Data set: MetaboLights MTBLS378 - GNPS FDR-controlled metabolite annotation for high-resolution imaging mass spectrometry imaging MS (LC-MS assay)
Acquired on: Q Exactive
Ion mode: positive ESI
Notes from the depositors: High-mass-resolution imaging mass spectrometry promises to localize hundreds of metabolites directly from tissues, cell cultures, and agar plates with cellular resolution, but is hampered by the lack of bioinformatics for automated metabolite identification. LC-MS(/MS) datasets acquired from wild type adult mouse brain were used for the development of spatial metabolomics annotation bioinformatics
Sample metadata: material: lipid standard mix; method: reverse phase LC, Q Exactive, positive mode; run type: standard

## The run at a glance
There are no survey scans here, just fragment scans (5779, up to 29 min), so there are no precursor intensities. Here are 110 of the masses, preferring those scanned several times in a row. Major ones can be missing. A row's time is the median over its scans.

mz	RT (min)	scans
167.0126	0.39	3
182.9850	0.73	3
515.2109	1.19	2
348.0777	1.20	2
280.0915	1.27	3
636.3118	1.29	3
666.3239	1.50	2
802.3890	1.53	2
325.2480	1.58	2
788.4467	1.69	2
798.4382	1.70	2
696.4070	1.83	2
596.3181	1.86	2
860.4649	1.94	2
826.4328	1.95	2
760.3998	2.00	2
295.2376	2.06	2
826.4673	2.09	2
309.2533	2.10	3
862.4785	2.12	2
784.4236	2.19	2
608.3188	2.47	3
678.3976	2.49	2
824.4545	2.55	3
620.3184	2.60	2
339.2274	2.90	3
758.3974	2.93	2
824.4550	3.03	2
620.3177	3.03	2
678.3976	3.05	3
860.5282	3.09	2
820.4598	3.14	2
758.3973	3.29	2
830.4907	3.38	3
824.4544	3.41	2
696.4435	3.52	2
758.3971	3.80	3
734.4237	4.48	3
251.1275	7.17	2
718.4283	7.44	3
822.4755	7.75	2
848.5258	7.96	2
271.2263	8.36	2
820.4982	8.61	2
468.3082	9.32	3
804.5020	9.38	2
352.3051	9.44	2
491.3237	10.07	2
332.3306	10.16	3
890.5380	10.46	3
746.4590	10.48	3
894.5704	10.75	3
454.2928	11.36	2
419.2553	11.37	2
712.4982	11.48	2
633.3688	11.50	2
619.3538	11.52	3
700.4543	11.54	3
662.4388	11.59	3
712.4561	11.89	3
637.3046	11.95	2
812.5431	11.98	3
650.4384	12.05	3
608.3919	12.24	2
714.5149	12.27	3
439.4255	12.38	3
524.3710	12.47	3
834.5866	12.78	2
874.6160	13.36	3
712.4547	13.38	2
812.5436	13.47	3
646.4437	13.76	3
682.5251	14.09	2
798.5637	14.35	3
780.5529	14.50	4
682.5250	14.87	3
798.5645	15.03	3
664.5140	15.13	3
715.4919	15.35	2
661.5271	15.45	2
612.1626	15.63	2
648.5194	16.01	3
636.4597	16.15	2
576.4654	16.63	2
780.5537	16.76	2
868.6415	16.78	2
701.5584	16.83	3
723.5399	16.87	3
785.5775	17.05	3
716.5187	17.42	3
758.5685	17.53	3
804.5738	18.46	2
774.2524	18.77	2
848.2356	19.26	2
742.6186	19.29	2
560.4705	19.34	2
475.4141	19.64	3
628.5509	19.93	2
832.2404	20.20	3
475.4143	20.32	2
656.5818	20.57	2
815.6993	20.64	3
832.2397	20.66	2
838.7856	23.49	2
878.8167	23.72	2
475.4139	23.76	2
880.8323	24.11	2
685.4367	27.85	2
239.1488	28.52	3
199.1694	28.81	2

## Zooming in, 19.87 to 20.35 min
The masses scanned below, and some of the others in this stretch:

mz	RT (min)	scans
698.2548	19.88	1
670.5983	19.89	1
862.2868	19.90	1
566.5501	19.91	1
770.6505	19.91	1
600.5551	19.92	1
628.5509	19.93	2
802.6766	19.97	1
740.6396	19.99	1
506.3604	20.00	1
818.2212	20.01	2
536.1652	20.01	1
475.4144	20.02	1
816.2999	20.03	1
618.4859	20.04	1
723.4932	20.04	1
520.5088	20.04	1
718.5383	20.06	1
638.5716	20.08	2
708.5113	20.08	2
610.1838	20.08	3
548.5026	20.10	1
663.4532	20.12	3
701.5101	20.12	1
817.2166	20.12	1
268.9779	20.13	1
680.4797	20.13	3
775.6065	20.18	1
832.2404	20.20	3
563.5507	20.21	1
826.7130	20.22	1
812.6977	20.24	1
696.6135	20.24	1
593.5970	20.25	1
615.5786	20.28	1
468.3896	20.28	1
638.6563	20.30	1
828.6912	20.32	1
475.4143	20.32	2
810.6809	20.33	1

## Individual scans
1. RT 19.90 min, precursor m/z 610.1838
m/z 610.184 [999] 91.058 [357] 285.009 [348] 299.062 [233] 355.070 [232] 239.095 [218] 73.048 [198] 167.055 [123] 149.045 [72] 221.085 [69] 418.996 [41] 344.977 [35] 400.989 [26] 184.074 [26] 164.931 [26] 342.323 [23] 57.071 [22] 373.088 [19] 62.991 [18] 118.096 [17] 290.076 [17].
Reads as siloxane background ion. Confidence 0.95.

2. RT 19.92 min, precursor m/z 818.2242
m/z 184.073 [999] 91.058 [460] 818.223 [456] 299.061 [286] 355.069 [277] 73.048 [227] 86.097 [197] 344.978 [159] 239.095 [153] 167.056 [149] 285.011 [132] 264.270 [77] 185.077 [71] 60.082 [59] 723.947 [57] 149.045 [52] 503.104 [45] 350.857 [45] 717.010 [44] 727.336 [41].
Reads as siloxane background ion. A better scan would help confirm this. Confidence 0.93.

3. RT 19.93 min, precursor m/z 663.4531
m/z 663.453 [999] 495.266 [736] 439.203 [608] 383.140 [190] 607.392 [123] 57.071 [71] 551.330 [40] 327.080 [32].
Ion formula C42H64O4P+; adduct and structure open.

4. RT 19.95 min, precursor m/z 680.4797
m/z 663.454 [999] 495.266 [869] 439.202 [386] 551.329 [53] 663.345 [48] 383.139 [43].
[M+NH4]+ of C42H63O4P, probably Tris(2,4-di-tert-butylphenyl)phosphate, CC(C)(C)c1ccc(OP(=O)(Oc2ccc(C(C)(C)C)cc2C(C)(C)C)Oc2ccc(C(C)(C)C)cc2C(C)(C)C)c(C(C)(C)C)c1.

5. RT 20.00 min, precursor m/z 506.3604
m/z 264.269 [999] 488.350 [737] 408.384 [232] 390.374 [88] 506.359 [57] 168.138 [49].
Likely the lipid CerP 26:1;O2 (C26H52NO6P, [M+H]+). Confidence 0.81.
Annotated peaks:
  m/z 168.138 C10H18NO+
  m/z 264.269 C18H34N+
  m/z 488.350 C26H51NO5P+
  m/z 506.359 C26H53NO6P+ (precursor)

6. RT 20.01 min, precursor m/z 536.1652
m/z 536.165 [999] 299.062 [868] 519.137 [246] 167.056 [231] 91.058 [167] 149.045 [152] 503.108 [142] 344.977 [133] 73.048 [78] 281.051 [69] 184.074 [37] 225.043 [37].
Reads as siloxane background ion. Confidence 0.95.

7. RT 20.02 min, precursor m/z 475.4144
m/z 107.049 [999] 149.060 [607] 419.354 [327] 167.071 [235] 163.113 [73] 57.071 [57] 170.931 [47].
Tentatively octadecyl 3-(3-tert-butyl-4-hydroxyphenyl)propanoate, CCCCCCCCCCCCCCCCCCOC(=O)CCc1ccc(O)c(C(C)(C)C)c1 or a related isomer (C31H54O3, [M+H]+). Confidence 0.52. Likely class: Fatty Acyls.
Annotated peaks:
  m/z 57.071 C4H9+
  m/z 107.049 C7H7O+
  m/z 149.060 C9H9O2+
  m/z 163.113 C11H15O+
  m/z 167.071 C9H11O3+
  m/z 419.354 C27H47O3+
Ranked candidates for C31H54O3 [M+H]+:
  octadecyl 3-(3-tert-butyl-4-hydroxyphenyl)propanoate, CCCCCCCCCCCCCCCCCCOC(=O)CCc1ccc(O)c(C(C)(C)C)c1 0.35
  tetradecyl 3-(3,5-ditert-butyl-4-hydroxyphenyl)propanoate, CCCCCCCCCCCCCCOC(=O)CCc1cc(C(C)(C)C)c(O)c(C(C)(C)C)c1 0.06
  octadecan-2-yl 3-(3-tert-butyl-4-hydroxyphenyl)propanoate, CCCCCCCCCCCCCCCCC(C)OC(=O)CCc1ccc(O)c(C(C)(C)C)c1 0.04
  octadecyl 3-(2-tert-butyl-4-hydroxyphenyl)propanoate, CCCCCCCCCCCCCCCCCCOC(=O)CCc1ccc(O)cc1C(C)(C)C 0.04
  other 0.51

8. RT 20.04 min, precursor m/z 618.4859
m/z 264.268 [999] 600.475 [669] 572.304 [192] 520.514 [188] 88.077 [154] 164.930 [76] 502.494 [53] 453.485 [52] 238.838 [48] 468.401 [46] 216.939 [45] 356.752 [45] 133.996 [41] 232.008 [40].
Ion formula C34H69NO6P+; adduct and structure open. A better scan would help confirm this.

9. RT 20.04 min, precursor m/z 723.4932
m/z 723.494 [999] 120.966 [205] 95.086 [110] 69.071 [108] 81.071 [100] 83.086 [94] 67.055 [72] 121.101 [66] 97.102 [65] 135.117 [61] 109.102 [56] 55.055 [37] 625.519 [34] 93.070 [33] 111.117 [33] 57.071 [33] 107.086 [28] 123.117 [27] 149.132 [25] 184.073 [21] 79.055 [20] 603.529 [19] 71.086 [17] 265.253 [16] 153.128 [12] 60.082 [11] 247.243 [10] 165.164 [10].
Best ion formula, uncertain: C39H73NaO8P+. Confidence 0.81.
Annotated peaks:
  m/z 55.055 C4H7+
  m/z 57.071 C4H9+
  m/z 67.055 C5H7+
  m/z 69.071 C5H9+
  m/z 71.086 C5H11+
  m/z 79.055 C6H7+
  m/z 81.071 C6H9+
  m/z 83.086 C6H11+
  m/z 93.070 C7H9+
  m/z 95.086 C7H11+
  m/z 97.102 C7H13+
  m/z 107.086 C8H11+
  m/z 109.102 C8H13+
  m/z 111.117 C8H15+
  m/z 121.101 C9H13+
  m/z 123.117 C9H15+
  m/z 135.117 C10H15+
  m/z 149.132 C11H17+
  m/z 153.128 C10H17O+
  m/z 165.164 C12H21+
  m/z 247.243 C18H31+
  m/z 265.253 C18H33O+
  m/z 625.519 C39H70NaO4+
  m/z 723.494 C39H73NaO8P+ (precursor)

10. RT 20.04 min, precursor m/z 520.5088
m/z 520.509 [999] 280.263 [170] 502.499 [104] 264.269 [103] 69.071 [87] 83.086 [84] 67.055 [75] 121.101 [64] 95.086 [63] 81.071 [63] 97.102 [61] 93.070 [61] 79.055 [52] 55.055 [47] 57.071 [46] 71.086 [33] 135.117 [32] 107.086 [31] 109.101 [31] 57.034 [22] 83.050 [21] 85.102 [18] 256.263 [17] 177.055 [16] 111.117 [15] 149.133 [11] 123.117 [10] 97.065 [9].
Ion formula C34H66NO2+; adduct and structure open. Confidence 0.99.
Annotated peaks:
  m/z 55.055 C4H7+
  m/z 57.034 C3H5O+
  m/z 57.071 C4H9+
  m/z 67.055 C5H7+
  m/z 69.071 C5H9+
  m/z 71.086 C5H11+
  m/z 79.055 C6H7+
  m/z 81.071 C6H9+
  m/z 83.050 C5H7O+
  m/z 83.086 C6H11+
  m/z 85.102 C6H13+
  m/z 93.070 C7H9+
  m/z 95.086 C7H11+
  m/z 97.065 C6H9O+
  m/z 97.102 C7H13+
  m/z 107.086 C8H11+
  m/z 109.101 C8H13+
  m/z 111.117 C8H15+
  m/z 121.101 C9H13+
  m/z 123.117 C9H15+
  m/z 135.117 C10H15+
  m/z 149.133 C11H17+
  m/z 264.269 C18H34N+
  m/z 502.499 C34H64NO+
  m/z 520.509 C34H66NO2+ (precursor)

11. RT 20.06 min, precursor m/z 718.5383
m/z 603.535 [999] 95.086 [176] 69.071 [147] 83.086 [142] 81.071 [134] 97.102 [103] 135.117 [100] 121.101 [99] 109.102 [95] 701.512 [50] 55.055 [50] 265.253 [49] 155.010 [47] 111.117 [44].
Ion formula C39H77NO8P+; adduct and structure open.

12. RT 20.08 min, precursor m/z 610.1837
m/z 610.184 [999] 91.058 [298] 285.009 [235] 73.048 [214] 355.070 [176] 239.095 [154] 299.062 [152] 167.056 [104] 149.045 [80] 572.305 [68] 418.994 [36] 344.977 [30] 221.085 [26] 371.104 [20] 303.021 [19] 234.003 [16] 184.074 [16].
Reads as siloxane background ion. Confidence 0.95.

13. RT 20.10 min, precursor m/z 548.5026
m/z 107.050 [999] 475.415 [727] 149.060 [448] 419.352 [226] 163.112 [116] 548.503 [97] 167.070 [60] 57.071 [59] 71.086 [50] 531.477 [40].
[M+NH4]+ of C35H62O3; probably Irganox 1076, CCCCCCCCCCCCCCCCCCOC(=O)CCc1cc(C(C)(C)C)c(O)c(C(C)(C)C)c1 or a near isomer. Confidence 0.75.
Annotated peaks:
  m/z 57.071 C4H9+
  m/z 71.086 C5H11+
  m/z 107.050 C7H7O+
  m/z 149.060 C9H9O2+
  m/z 163.112 C11H15O+
  m/z 167.070 C9H11O3+
  m/z 475.415 C31H55O3+
  m/z 531.477 C35H63O3+
  m/z 548.503 C35H66NO3+ (precursor)

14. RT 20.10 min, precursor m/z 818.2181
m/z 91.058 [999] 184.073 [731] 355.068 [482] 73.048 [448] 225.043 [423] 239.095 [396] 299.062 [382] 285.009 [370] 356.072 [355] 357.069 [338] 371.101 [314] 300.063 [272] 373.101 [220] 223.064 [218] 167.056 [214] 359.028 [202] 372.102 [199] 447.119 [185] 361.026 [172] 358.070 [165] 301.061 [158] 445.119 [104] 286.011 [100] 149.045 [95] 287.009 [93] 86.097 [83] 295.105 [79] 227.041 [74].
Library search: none. No confident formula. Fragments with one fitting formula: 149.045 C5H9O5+, 86.097 C5H12N+.

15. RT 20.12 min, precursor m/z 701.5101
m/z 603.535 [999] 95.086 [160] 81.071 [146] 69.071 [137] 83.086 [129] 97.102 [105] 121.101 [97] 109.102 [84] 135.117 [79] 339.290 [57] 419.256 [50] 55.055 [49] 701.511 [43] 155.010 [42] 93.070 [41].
Ion formula C39H74O8P+; adduct and structure open.

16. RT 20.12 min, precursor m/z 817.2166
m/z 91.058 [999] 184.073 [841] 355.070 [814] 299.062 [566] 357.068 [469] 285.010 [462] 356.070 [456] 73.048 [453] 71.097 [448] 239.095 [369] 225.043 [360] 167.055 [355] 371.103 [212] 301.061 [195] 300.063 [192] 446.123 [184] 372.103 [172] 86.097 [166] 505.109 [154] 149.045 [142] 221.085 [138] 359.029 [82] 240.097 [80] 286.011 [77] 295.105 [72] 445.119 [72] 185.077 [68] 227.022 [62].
Reads as siloxane background ion. Confidence 0.95.

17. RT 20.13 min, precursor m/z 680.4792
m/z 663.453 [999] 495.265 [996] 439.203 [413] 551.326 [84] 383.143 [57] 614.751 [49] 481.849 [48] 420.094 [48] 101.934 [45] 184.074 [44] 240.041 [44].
Best ion formula, uncertain: C42H67NO4P+. A better scan would help confirm this.

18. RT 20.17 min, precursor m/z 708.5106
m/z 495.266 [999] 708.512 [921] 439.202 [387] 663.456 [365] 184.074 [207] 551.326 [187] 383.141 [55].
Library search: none. Formula candidates: C37H76NO7P2+ 0.11. Neutral losses: C2H7N to 663.456.

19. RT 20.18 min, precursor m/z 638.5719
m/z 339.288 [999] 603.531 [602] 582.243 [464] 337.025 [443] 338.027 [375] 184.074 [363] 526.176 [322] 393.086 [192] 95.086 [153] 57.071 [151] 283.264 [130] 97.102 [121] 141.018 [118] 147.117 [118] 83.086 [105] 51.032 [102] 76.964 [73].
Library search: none. No confident formula. Fragments with one fitting formula: 147.117 C11H15+, 97.102 C7H13+, 95.086 C7H11+, 83.086 C6H11+, 57.071 C4H9+.

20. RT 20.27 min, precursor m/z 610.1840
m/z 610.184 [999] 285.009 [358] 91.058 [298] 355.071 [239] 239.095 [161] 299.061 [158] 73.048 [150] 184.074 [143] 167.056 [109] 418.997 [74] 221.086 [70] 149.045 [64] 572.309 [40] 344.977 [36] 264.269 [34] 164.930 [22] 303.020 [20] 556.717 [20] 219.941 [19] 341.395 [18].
Reads as siloxane background ion. Confidence 0.95.

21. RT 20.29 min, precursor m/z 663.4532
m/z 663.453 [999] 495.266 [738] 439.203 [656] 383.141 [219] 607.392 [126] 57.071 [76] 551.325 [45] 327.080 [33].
Ion formula C42H64O4P+; adduct and structure open.

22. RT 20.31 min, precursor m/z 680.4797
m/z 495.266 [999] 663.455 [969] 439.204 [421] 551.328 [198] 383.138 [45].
Best ion formula, uncertain: C42H67NO4P+. Confidence 0.83. Likely class: Organic phosphoric acids and derivatives.
Annotated peaks:
  m/z 439.204 C26H32O4P+
  m/z 663.455 C42H64O4P+

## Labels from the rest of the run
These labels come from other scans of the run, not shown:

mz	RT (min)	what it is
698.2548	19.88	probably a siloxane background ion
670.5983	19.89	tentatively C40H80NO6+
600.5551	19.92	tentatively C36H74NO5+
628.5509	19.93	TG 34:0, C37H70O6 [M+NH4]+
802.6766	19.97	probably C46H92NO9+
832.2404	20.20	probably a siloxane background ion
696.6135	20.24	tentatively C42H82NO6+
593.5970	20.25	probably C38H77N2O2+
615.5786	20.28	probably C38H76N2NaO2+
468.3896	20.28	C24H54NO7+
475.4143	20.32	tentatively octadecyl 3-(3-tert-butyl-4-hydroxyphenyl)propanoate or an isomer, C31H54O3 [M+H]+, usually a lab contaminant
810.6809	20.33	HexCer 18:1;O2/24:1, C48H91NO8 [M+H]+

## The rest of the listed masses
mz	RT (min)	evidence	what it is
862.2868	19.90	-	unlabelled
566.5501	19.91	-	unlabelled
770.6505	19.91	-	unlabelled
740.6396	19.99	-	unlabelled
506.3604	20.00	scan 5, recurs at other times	likely CerP 26:1;O2, C26H52NO6P [M+H]+, often an added standard (perhaps background, or a peak's tail)
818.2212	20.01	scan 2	probably a siloxane background ion
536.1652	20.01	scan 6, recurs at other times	probably a siloxane background ion (perhaps background, or a peak's tail)
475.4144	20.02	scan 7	tentatively octadecyl 3-(3-tert-butyl-4-hydroxyphenyl)propanoate or an isomer, C31H54O3 [M+H]+, usually a lab contaminant
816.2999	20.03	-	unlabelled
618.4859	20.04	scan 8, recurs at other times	probably C34H69NO6P+ (perhaps background, or a peak's tail)
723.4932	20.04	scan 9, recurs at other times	tentatively C39H73NaO8P+ (perhaps background, or a peak's tail)
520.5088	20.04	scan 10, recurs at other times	C34H66NO2+ (perhaps background, or a peak's tail)
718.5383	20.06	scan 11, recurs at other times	probably C39H77NO8P+ (perhaps background, or a peak's tail)
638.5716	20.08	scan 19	unlabelled
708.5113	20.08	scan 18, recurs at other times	unlabelled (perhaps background, or a peak's tail)
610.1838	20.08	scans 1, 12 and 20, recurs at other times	probably a siloxane background ion (perhaps background, or a peak's tail)
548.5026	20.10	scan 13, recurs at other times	likely Irganox 1076 or an isomer, C35H62O3 [M+NH4]+, usually a lab contaminant (perhaps background, or a peak's tail)
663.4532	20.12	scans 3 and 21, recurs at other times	probably C42H64O4P+ (perhaps background, or a peak's tail)
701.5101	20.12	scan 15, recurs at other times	probably C39H74O8P+ (perhaps background, or a peak's tail)
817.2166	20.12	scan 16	probably a siloxane background ion
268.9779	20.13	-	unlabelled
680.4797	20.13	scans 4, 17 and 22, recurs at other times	likely Tris(2,4-di-tert-butylphenyl)phosphate, C42H63O4P [M+NH4]+, usually a lab contaminant (perhaps background, or a peak's tail)
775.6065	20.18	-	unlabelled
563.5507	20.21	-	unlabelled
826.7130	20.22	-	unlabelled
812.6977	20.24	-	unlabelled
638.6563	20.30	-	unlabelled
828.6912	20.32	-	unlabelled